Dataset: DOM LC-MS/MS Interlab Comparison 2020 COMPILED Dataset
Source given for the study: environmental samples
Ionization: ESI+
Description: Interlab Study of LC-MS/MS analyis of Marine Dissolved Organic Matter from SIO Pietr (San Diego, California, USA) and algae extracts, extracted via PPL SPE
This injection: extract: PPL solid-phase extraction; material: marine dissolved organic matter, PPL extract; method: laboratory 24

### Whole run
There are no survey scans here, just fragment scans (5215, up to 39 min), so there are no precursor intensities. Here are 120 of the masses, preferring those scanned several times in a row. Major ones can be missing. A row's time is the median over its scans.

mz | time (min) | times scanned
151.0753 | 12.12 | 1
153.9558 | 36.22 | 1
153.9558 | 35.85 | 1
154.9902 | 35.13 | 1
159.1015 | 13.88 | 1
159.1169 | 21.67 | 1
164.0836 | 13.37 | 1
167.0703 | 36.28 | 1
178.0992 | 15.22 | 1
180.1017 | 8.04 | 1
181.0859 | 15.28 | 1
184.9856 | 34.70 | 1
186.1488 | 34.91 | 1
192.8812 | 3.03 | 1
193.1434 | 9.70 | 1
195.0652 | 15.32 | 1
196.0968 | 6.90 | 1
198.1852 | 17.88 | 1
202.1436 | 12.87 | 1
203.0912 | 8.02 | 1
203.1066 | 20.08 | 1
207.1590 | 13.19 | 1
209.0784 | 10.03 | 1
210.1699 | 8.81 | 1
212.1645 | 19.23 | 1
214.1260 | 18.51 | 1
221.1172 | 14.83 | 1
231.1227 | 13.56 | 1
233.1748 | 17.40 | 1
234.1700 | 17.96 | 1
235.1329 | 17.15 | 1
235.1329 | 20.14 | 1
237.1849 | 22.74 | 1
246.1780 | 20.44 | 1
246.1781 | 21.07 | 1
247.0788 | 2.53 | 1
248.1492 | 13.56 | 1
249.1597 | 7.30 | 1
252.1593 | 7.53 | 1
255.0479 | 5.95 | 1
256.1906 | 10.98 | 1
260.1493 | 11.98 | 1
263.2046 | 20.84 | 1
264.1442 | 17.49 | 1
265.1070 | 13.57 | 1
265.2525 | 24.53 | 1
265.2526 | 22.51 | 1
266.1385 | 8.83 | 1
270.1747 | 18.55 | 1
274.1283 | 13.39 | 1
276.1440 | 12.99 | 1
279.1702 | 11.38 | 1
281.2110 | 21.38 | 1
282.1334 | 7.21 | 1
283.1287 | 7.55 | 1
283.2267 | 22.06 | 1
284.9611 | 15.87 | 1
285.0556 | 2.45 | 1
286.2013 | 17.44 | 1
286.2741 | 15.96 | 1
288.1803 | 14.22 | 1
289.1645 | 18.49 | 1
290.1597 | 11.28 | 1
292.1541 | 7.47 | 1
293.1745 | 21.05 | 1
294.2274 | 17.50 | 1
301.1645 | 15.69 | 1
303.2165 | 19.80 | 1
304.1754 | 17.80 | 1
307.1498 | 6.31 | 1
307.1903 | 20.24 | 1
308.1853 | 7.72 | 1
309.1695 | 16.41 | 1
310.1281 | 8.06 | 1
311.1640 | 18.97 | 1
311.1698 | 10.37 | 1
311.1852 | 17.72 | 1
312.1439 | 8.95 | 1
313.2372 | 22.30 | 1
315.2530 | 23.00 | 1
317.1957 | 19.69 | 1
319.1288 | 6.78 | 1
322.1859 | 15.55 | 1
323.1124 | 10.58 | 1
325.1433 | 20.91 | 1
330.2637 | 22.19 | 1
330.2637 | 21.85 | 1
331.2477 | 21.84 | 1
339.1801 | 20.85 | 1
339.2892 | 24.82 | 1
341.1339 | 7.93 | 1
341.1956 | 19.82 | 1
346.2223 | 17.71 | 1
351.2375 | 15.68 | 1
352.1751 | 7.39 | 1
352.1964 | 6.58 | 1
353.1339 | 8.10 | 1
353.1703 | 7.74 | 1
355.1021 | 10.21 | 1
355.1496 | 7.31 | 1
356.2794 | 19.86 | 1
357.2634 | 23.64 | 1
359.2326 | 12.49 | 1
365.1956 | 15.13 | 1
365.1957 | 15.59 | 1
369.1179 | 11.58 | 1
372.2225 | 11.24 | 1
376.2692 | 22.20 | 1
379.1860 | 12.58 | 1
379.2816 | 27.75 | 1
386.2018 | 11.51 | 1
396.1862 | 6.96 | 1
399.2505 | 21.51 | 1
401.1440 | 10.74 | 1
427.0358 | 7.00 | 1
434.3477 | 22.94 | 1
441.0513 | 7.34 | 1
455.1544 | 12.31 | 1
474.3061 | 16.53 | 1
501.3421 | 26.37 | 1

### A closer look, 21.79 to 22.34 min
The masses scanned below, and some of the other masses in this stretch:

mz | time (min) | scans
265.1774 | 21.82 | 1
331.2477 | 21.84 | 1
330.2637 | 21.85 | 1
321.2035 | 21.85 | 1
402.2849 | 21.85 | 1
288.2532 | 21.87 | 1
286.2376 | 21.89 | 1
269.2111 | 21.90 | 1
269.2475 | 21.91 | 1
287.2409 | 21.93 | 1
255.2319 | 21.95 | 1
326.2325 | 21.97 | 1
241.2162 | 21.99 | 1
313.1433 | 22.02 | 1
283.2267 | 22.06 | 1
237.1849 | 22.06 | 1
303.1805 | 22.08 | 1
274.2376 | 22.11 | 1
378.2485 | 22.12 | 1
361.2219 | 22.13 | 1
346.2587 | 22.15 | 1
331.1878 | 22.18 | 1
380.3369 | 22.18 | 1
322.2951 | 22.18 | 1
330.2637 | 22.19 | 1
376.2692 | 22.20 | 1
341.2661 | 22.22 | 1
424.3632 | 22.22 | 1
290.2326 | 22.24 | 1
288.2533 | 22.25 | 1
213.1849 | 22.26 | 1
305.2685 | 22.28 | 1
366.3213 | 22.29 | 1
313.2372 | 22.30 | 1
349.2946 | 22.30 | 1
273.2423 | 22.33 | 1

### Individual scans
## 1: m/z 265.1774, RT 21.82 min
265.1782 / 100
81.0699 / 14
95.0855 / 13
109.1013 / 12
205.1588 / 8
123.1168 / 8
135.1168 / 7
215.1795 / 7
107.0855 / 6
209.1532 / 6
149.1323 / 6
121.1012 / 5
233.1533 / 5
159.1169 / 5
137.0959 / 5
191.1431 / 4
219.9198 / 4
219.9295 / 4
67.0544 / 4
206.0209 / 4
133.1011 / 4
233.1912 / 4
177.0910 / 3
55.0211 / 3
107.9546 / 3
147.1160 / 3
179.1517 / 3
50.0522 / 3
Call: The ion is C14H26NaO3+. Another ion of the same compound would help confirm this. (p = 0.97).
Peaks: 67.0544 C5H7+ | 81.0699 C6H9+ | 95.0855 C7H11+ | 107.0855 C8H11+ | 109.1013 C8H13+ | 121.1012 C9H13+ | 123.1168 C9H15+ | 133.1011 C10H13+ | 135.1168 C10H15+ | 137.0959 C9H13O+ | 147.1160 C11H15+ | 149.1323 C11H17+ | 159.1169 C12H15+ | 191.1431 C13H19O+ | 205.1588 C14H21O+ | 209.1532 C13H21O2+ | 265.1782 precursor

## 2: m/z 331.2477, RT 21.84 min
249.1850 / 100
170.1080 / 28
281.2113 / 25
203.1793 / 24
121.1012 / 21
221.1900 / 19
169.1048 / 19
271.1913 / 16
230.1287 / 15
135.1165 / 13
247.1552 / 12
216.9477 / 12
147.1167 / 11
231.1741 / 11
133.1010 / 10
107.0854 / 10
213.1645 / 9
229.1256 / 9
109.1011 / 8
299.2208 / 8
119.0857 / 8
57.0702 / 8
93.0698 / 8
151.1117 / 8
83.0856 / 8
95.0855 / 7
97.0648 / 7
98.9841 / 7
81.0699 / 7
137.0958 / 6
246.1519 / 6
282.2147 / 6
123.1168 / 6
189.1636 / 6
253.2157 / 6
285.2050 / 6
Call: Ion C18H35O5+, likely [M+H]+ of C18H34O5; structure open. (p = 0.95). Class: Fatty Acyls.
Peaks: 57.0702 C4H9+ | 81.0699 C6H9+ | 83.0856 C6H11+ | 93.0698 C7H9+ | 95.0855 C7H11+ | 97.0648 C6H9O+ | 107.0854 C8H11+ | 109.1011 C8H13+ | 119.0857 C9H11+ | 121.1012 C9H13+ | 123.1168 C9H15+ | 133.1010 C10H13+ | 135.1165 C10H15+ | 137.0958 C9H13O+ | 147.1167 C11H15+ | 151.1117 C10H15O+ | 203.1793 C15H23+ | 213.1645 C16H21+ | 221.1900 C15H25O+ | 231.1741 C16H23O+ | 249.1850 C16H25O2+ | 253.2157 C16H29O2+ (C2H6O3 lost) | 271.1913 C15H27O4+ (C3H8O lost) | 281.2113 C17H29O3+
Chance of each structure for C18H34O5 [M+H]+: COC(=O)CCCCCCCC(O)CCCCCCC(=O)OC (in silico) 0.12 | something else 0.88

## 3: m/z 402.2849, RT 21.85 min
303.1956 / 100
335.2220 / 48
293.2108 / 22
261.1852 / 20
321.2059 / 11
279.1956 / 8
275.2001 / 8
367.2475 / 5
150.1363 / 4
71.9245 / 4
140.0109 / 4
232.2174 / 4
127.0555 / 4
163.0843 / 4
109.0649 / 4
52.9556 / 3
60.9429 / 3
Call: Ion C21H40NO6+, likely [M+NH4]+ of C21H36O6; structure open. (p = 0.96).
Peaks: 275.2001 C18H27O2+ | 293.2108 C18H29O3+ | 303.1956 C19H27O3+ | 321.2059 C19H29O4+ | 335.2220 C20H31O4+ | 367.2475 C21H35O5+ (H2O + NH3 lost)

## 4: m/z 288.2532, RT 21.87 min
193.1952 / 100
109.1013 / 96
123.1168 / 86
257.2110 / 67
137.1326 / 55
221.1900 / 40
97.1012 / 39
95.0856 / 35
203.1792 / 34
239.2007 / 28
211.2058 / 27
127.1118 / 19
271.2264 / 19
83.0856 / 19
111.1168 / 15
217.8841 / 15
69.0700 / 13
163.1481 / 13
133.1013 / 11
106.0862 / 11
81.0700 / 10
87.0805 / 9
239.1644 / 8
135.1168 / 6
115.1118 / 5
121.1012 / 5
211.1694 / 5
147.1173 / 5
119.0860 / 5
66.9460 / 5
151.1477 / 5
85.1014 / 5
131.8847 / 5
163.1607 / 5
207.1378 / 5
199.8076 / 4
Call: The ion is C16H34NO3+. (p = 1.00).
Peaks: 69.0700 C5H9+ | 81.0700 C6H9+ | 83.0856 C6H11+ | 85.1014 C6H13+ | 87.0805 C5H11O+ | 95.0856 C7H11+ | 97.1012 C7H13+ | 109.1013 C8H13+ | 111.1168 C8H15+ | 115.1118 C7H15O+ | 119.0860 C9H11+ | 121.1012 C9H13+ | 123.1168 C9H15+ | 127.1118 C8H15O+ | 133.1013 C10H13+ | 135.1168 C10H15+ | 137.1326 C10H17+ | 147.1173 C11H15+ | 151.1477 C11H19+ | 193.1952 C14H25+ | 203.1792 C15H23+ | 211.1694 C13H23O2+ | 211.2058 C14H27O+ (C2H7NO2 lost) | 221.1900 C15H25O+ | 239.2007 C15H27O2+ | 257.2110 C15H29O3+ (CH5N lost) | 271.2264 C16H31O3+ (NH3 lost)

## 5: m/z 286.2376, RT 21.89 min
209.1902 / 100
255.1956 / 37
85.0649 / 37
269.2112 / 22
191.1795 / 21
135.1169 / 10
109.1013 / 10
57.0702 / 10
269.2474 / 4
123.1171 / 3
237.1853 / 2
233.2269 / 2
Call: The ion is C16H32NO3+. (p = 1.00).
Peaks: 57.0702 C4H9+ | 85.0649 C5H9O+ | 109.1013 C8H13+ | 135.1169 C10H15+ | 191.1795 C14H23+ | 209.1902 C14H25O+ (C2H7NO2 lost) | 255.1956 C15H27O3+ (CH5N lost) | 269.2112 C16H29O3+ (NH3 lost)

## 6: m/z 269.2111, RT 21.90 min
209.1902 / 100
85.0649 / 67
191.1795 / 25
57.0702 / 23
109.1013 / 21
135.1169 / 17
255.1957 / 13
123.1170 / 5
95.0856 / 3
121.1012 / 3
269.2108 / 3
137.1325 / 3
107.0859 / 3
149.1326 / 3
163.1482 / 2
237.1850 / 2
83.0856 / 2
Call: The ion is C16H29O3+. (p = 0.99).
Peaks: 57.0702 C4H9+ | 85.0649 C5H9O+ | 109.1013 C8H13+ | 123.1170 C9H15+ | 135.1169 C10H15+ | 191.1795 C14H23+ (C2H6O3 lost) | 209.1902 C14H25O+ (C2H4O2 lost) | 255.1957 C15H27O3+ (CH2 lost) | 269.2108 precursor

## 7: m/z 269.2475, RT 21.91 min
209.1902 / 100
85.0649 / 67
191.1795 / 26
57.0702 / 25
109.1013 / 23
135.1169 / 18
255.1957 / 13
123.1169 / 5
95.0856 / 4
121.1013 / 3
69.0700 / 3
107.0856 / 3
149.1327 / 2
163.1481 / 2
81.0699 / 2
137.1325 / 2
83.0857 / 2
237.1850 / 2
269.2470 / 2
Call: The ion is C17H33O2+. (p = 0.99).
Peaks: 57.0702 C4H9+ | 85.0649 C5H9O+ | 109.1013 C8H13+ | 123.1169 C9H15+ | 135.1169 C10H15+ | 191.1795 C14H23+ | 209.1902 C14H25O+ (C3H8O lost) | 269.2470 precursor

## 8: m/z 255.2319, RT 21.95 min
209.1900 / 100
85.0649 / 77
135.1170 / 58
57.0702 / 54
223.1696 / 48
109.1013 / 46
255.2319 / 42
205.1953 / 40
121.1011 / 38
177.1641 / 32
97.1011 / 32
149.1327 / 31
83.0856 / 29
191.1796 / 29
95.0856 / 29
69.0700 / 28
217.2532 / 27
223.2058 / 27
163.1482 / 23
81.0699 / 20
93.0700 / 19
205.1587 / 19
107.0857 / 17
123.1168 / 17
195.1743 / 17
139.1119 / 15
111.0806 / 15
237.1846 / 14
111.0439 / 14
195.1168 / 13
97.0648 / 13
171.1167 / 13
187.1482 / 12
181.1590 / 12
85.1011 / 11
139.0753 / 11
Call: The ion is C16H31O2+. (p = 1.00). Class: Fatty Acyls.
Peaks: 57.0702 C4H9+ | 69.0700 C5H9+ | 81.0699 C6H9+ | 83.0856 C6H11+ | 85.0649 C5H9O+ | 85.1011 C6H13+ | 93.0700 C7H9+ | 95.0856 C7H11+ | 97.0648 C6H9O+ | 97.1011 C7H13+ | 107.0857 C8H11+ | 109.1013 C8H13+ | 111.0806 C7H11O+ | 121.1011 C9H13+ | 123.1168 C9H15+ | 135.1170 C10H15+ | 139.1119 C9H15O+ | 177.1641 C13H21+ | 181.1590 C12H21O+ (C4H10O lost) | 191.1796 C14H23+ | 195.1743 C13H23O+ (C3H8O lost) | 205.1953 C15H25+ | 209.1900 C14H25O+ (C2H6O lost) | 223.2058 C15H27O+ (CH4O lost) | 255.2319 precursor

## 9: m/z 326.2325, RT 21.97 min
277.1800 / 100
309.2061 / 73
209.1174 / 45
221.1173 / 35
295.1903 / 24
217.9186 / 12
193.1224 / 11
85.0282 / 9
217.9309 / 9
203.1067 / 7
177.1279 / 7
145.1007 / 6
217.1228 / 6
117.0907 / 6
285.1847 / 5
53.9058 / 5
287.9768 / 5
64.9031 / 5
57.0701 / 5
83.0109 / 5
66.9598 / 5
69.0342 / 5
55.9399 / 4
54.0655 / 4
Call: Ion C18H32NO4+, likely [M+NH4]+ of C18H28O4; structure open. (p = 0.93).
Peaks: 57.0701 C4H9+ | 69.0342 C4H5O+ | 85.0282 C4H5O2+ | 117.0907 C6H13O2+ | 145.1007 C11H13+ | 177.1279 C12H17O+ | 193.1224 C12H17O2+ | 209.1174 C12H17O3+ | 277.1800 C17H25O3+ | 295.1903 C17H27O4+ (CH5N lost) | 309.2061 C18H29O4+ (NH3 lost)

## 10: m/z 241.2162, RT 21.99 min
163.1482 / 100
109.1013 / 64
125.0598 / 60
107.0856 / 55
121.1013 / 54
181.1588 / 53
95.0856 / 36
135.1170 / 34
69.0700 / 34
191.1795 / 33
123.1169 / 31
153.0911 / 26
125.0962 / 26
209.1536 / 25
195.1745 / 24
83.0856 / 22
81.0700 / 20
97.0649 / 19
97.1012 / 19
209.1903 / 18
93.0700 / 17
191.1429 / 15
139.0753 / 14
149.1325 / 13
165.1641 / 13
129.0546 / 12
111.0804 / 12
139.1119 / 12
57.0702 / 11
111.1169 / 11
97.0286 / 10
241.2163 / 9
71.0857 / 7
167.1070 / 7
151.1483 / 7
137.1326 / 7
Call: Ion C15H29O2+, likely [M+H]+ of C15H28O2; structure open. (p = 0.92).
Peaks: 57.0702 C4H9+ | 69.0700 C5H9+ | 71.0857 C5H11+ | 81.0700 C6H9+ | 83.0856 C6H11+ | 93.0700 C7H9+ | 95.0856 C7H11+ | 97.0649 C6H9O+ | 97.1012 C7H13+ | 107.0856 C8H11+ | 109.1013 C8H13+ | 111.0804 C7H11O+ | 111.1169 C8H15+ | 121.1013 C9H13+ | 123.1169 C9H15+ | 125.0962 C8H13O+ | 137.1326 C10H17+ | 139.1119 C9H15O+ | 151.1483 C11H19+ (C4H10O2 lost) | 163.1482 C12H19+ | 165.1641 C12H21+ (C3H8O2 lost) | 181.1588 C12H21O+ (C3H8O lost) | 191.1795 C14H23+ | 195.1745 C13H23O+ (C2H6O lost) | 209.1903 C14H25O+ (CH4O lost) | 241.2163 precursor

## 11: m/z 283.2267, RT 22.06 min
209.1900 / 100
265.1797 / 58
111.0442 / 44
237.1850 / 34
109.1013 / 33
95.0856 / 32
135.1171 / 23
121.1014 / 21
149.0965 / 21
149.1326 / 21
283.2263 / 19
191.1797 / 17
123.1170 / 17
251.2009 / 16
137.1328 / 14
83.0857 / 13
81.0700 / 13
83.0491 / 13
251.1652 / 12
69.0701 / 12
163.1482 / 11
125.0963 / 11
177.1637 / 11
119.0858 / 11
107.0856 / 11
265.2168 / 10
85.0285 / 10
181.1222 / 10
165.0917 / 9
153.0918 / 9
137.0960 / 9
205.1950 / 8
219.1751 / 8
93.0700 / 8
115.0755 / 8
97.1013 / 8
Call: The ion is C17H31O3+. (p = 0.99).
Peaks: 69.0701 C5H9+ | 81.0700 C6H9+ | 83.0491 C5H7O+ | 83.0857 C6H11+ | 85.0285 C4H5O2+ | 93.0700 C7H9+ | 95.0856 C7H11+ | 97.1013 C7H13+ | 107.0856 C8H11+ | 109.1013 C8H13+ | 111.0442 C6H7O2+ | 115.0755 C6H11O2+ | 119.0858 C9H11+ | 121.1014 C9H13+ | 123.1170 C9H15+ | 125.0963 C8H13O+ | 135.1171 C10H15+ | 137.0960 C9H13O+ | 137.1328 C10H17+ | 149.0965 C10H13O+ | 149.1326 C11H17+ | 153.0918 C9H13O2+ | 163.1482 C12H19+ | 177.1637 C13H21+ | 181.1222 C11H17O2+ | 191.1797 C14H23+ (C3H8O3 lost) | 205.1950 C15H25+ (C2H6O3 lost) | 209.1900 C14H25O+ (C3H6O2 lost) | 219.1751 C15H23O+ | 237.1850 C15H25O2+ (C2H6O lost) | 251.2009 C16H27O2+ (CH4O lost) | 265.2168 C17H29O2+ (H2O lost) | 283.2263 precursor

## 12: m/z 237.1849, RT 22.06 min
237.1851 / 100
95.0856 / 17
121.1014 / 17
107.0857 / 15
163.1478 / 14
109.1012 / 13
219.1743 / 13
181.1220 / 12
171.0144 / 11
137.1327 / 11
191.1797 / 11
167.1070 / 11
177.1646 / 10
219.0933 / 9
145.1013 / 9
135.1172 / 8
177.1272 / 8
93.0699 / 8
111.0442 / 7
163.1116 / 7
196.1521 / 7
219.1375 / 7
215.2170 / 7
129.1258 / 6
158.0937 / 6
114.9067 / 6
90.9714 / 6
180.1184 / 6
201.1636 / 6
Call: The ion is C15H25O2+. (p = 1.00).
Peaks: 93.0699 C7H9+ | 95.0856 C7H11+ | 107.0857 C8H11+ | 109.1012 C8H13+ | 111.0442 C6H7O2+ | 121.1014 C9H13+ | 135.1172 C10H15+ | 137.1327 C10H17+ | 163.1116 C11H15O+ (C4H10O lost) | 163.1478 C12H19+ (C3H6O2 lost) | 167.1070 C10H15O2+ (C5H10 lost) | 177.1272 C12H17O+ (C3H8O lost) | 177.1646 C13H21+ (C2H4O2 lost) | 181.1220 C11H17O2+ (C4H8 lost) | 191.1797 C14H23+ (CH2O2 lost) | 201.1636 C15H21+ (2 H2O lost) | 219.1743 C15H23O+ (H2O lost) | 237.1851 precursor

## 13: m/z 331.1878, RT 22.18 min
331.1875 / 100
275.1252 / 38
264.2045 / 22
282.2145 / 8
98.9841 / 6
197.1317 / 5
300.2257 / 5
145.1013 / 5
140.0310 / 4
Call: Precursor loses C4H8 to 275.1252. Small ions: 145.1013 C11H13+. No formula scored well. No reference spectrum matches.

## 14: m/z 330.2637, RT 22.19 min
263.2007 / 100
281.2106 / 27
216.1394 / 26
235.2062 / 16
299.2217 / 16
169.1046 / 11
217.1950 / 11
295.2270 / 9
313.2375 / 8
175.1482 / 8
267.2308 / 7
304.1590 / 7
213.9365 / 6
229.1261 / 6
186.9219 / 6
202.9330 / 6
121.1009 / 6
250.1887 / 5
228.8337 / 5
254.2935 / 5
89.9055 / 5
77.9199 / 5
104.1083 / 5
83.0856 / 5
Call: The ion is C18H36NO4+. (p = 0.97).
Peaks: 83.0856 C6H11+ | 121.1009 C9H13+ | 175.1482 C13H19+ | 217.1950 C16H25+ | 235.2062 C16H27O+ | 263.2007 C17H27O2+ | 281.2106 C17H29O3+ | 295.2270 C18H31O3+ (H2O + NH3 lost) | 299.2217 C17H31O4+ (CH5N lost) | 313.2375 C18H33O4+ (NH3 lost)

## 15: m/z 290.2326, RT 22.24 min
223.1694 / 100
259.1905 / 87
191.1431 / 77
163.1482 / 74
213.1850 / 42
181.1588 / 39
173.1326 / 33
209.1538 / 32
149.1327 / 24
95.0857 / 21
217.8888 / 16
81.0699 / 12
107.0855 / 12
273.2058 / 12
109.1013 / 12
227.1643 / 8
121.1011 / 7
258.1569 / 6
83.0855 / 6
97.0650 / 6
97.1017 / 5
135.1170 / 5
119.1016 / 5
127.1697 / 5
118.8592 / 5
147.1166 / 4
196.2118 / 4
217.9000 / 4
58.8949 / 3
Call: Ion C15H32NO4+, likely [M+NH4]+ of C15H28O4; structure open. (p = 0.99). Class: Fatty Acyls.
Peaks: 81.0699 C6H9+ | 83.0855 C6H11+ | 95.0857 C7H11+ | 97.0650 C6H9O+ | 97.1017 C7H13+ | 107.0855 C8H11+ | 109.1013 C8H13+ | 121.1011 C9H13+ | 135.1170 C10H15+ | 147.1166 C11H15+ | 149.1327 C11H17+ | 163.1482 C12H19+ | 173.1326 C13H17+ | 181.1588 C12H21O+ | 191.1431 C13H19O+ | 209.1538 C13H21O2+ | 213.1850 C13H25O2+ (C2H7NO2 lost) | 223.1694 C14H23O2+ | 227.1643 C13H23O3+ | 259.1905 C14H27O4+ (CH5N lost) | 273.2058 C15H29O4+ (NH3 lost)

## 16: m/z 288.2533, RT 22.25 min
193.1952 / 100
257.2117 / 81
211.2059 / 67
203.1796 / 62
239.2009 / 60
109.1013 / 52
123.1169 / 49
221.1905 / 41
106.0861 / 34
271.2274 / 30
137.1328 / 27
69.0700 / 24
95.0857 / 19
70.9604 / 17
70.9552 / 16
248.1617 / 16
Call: The ion is C16H34NO3+. (p = 1.00).
Peaks: 69.0700 C5H9+ | 95.0857 C7H11+ | 109.1013 C8H13+ | 123.1169 C9H15+ | 137.1328 C10H17+ | 193.1952 C14H25+ | 203.1796 C15H23+ | 211.2059 C14H27O+ (C2H7NO2 lost) | 221.1905 C15H25O+ | 239.2009 C15H27O2+ | 257.2117 C15H29O3+ (CH5N lost) | 271.2274 C16H31O3+ (NH3 lost)

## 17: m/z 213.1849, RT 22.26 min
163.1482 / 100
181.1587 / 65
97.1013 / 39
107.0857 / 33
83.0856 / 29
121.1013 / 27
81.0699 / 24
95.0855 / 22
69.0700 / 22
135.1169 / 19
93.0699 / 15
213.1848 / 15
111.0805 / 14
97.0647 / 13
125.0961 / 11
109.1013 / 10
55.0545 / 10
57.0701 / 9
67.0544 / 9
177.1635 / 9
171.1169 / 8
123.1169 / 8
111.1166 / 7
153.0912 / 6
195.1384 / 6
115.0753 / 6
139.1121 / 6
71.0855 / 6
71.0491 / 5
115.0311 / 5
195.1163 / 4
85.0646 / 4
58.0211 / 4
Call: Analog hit: 12-Hydroxy lauric acid | O=C(O)CCCCCCCCCCCO | [M+H-H2O]+ | delta +14.0157 | +CH2. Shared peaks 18, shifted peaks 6. That gives C13H25O2+. Most simply one more CH2 (methylated form or homolog), position undetermined. The link is tentative.
Peaks: 55.0545 C4H7+ | 57.0701 C4H9+ | 67.0544 C5H7+ | 69.0700 C5H9+ | 71.0491 C4H7O+ | 71.0855 C5H11+ | 81.0699 C6H9+ | 83.0856 C6H11+ | 85.0646 C5H9O+ | 93.0699 C7H9+ | 95.0855 C7H11+ | 97.0647 C6H9O+ | 97.1013 C7H13+ | 107.0857 C8H11+ | 109.1013 C8H13+ | 111.0805 C7H11O+ | 111.1166 C8H15+ | 115.0753 C6H11O2+ (C7H14 lost) | 123.1169 C9H15+ (C4H10O2 lost) | 125.0961 C8H13O+ (C5H12O lost) | 135.1169 C10H15+ | 139.1121 C9H15O+ (C4H10O lost) | 163.1482 C12H19+ | 177.1635 C13H21+ (2 H2O lost) | 181.1587 C12H21O+ (CH4O lost) | 213.1848 precursor

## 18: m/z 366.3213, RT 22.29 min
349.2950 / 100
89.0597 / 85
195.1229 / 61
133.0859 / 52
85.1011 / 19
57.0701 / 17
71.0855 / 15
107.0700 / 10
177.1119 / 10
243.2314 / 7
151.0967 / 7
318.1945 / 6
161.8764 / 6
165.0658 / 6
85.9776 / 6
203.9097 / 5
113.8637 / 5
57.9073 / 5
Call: Ion C19H44NO5+, likely [M+NH4]+ of C19H40O5; structure open. (p = 0.98). Class: Organooxygen compounds.
Peaks: 57.0701 C4H9+ | 71.0855 C5H11+ | 85.1011 C6H13+ | 107.0700 C4H11O3+ | 151.0967 C6H15O4+ | 195.1229 C8H19O5+ | 349.2950 C19H41O5+ (NH3 lost)
Chance of each structure for C19H40O5 [M+NH4]+: 2-[2-[2-(2-undecoxyethoxy)ethoxy]ethoxy]ethanol, CCCCCCCCCCCOCCOCCOCCOCCO 0.50 | 2-[2-[2-[2-(9-methyldecoxy)ethoxy]ethoxy]ethoxy]ethanol, CC(C)CCCCCCCCOCCOCCOCCOCCO 0.04 | something else 0.46

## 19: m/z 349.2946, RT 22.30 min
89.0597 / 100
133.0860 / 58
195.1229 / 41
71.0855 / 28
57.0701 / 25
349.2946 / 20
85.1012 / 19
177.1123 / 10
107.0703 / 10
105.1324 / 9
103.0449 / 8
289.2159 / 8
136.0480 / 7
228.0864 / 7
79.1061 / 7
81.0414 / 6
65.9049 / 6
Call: Appears at about the same time as scan 18, and together they fit one molecule, C19H40O5, as [M+NH4]+ there and [M+H]+ here. [M+H]+ of C19H40O5; probably 2-[2-[2-(2-undecoxyethoxy)ethoxy]ethoxy]ethanol, CCCCCCCCCCCOCCOCCOCCOCCO or a near isomer. (p = 0.71). Class: Organooxygen compounds.
Peaks: 57.0701 C4H9+ | 71.0855 C5H11+ | 85.1012 C6H13+ | 107.0703 C4H11O3+ | 195.1229 C8H19O5+ | 349.2946 precursor

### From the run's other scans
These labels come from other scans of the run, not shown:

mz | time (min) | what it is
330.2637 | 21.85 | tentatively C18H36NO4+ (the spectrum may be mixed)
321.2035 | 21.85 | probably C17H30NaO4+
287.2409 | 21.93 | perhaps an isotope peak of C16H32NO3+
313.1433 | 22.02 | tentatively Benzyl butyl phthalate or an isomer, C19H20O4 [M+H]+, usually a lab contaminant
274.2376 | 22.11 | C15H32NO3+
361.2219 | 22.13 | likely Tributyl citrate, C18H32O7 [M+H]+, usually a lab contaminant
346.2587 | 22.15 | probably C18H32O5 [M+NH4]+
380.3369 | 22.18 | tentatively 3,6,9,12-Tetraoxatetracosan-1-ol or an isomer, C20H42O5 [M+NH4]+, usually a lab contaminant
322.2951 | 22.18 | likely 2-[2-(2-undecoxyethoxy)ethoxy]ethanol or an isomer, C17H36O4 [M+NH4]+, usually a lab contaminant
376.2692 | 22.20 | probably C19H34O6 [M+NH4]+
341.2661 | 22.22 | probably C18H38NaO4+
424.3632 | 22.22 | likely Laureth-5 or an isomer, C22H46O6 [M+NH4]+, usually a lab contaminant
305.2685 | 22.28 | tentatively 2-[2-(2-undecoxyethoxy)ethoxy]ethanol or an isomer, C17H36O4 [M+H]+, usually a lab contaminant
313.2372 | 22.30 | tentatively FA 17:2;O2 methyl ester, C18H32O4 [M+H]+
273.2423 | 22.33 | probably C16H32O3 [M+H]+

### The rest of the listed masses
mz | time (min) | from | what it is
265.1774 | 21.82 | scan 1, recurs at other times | probably C14H26NaO3+ (perhaps background, or a peak's tail)
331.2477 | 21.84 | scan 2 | probably C18H34O5 [M+H]+
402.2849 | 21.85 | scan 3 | probably C21H36O6 [M+NH4]+
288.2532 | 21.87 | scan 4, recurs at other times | C16H34NO3+ (perhaps background, or a peak's tail)
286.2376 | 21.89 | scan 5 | C16H32NO3+
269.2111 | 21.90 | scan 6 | C16H29O3+
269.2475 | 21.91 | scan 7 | C17H33O2+
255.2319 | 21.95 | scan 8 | C16H31O2+
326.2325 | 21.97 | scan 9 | probably C18H28O4 [M+NH4]+
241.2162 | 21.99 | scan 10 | probably C15H28O2 [M+H]+
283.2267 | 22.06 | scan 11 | C17H31O3+
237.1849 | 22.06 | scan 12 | C15H25O2+
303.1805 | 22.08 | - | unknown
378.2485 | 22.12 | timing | probably [M+NH4]+ of the molecule that gives 361.2219 (likely Tributyl citrate), usually a lab contaminant
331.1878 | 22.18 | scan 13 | unknown
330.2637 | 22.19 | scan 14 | C18H36NO4+
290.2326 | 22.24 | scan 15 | probably C15H28O4 [M+NH4]+
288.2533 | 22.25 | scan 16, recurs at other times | C16H34NO3+ (perhaps background, or a peak's tail)
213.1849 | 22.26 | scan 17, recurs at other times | C13H25O2+ (perhaps background, or a peak's tail)
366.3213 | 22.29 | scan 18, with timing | probably [M+NH4]+ of the molecule that gives 349.2946 (C19H40O5), usually a lab contaminant
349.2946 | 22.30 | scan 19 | likely 2-[2-[2-(2-undecoxyethoxy)ethoxy]ethoxy]ethanol or an isomer, C19H40O5 [M+H]+, usually a lab contaminant

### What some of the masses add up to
- At 22.13 min, 2 masses probably come from one molecule, likely Tributyl citrate (C18H32O7), usually a lab contaminant: 361.2219 [M+H]+ and 378.2485 [M+NH4]+.
- At 22.30 min, 2 masses probably come from one molecule, likely 2-[2-[2-(2-undecoxyethoxy)ethoxy]ethoxy]ethanol or an isomer (C19H40O5), usually a lab contaminant: 349.2946 [M+H]+ and 366.3213 [M+NH4]+.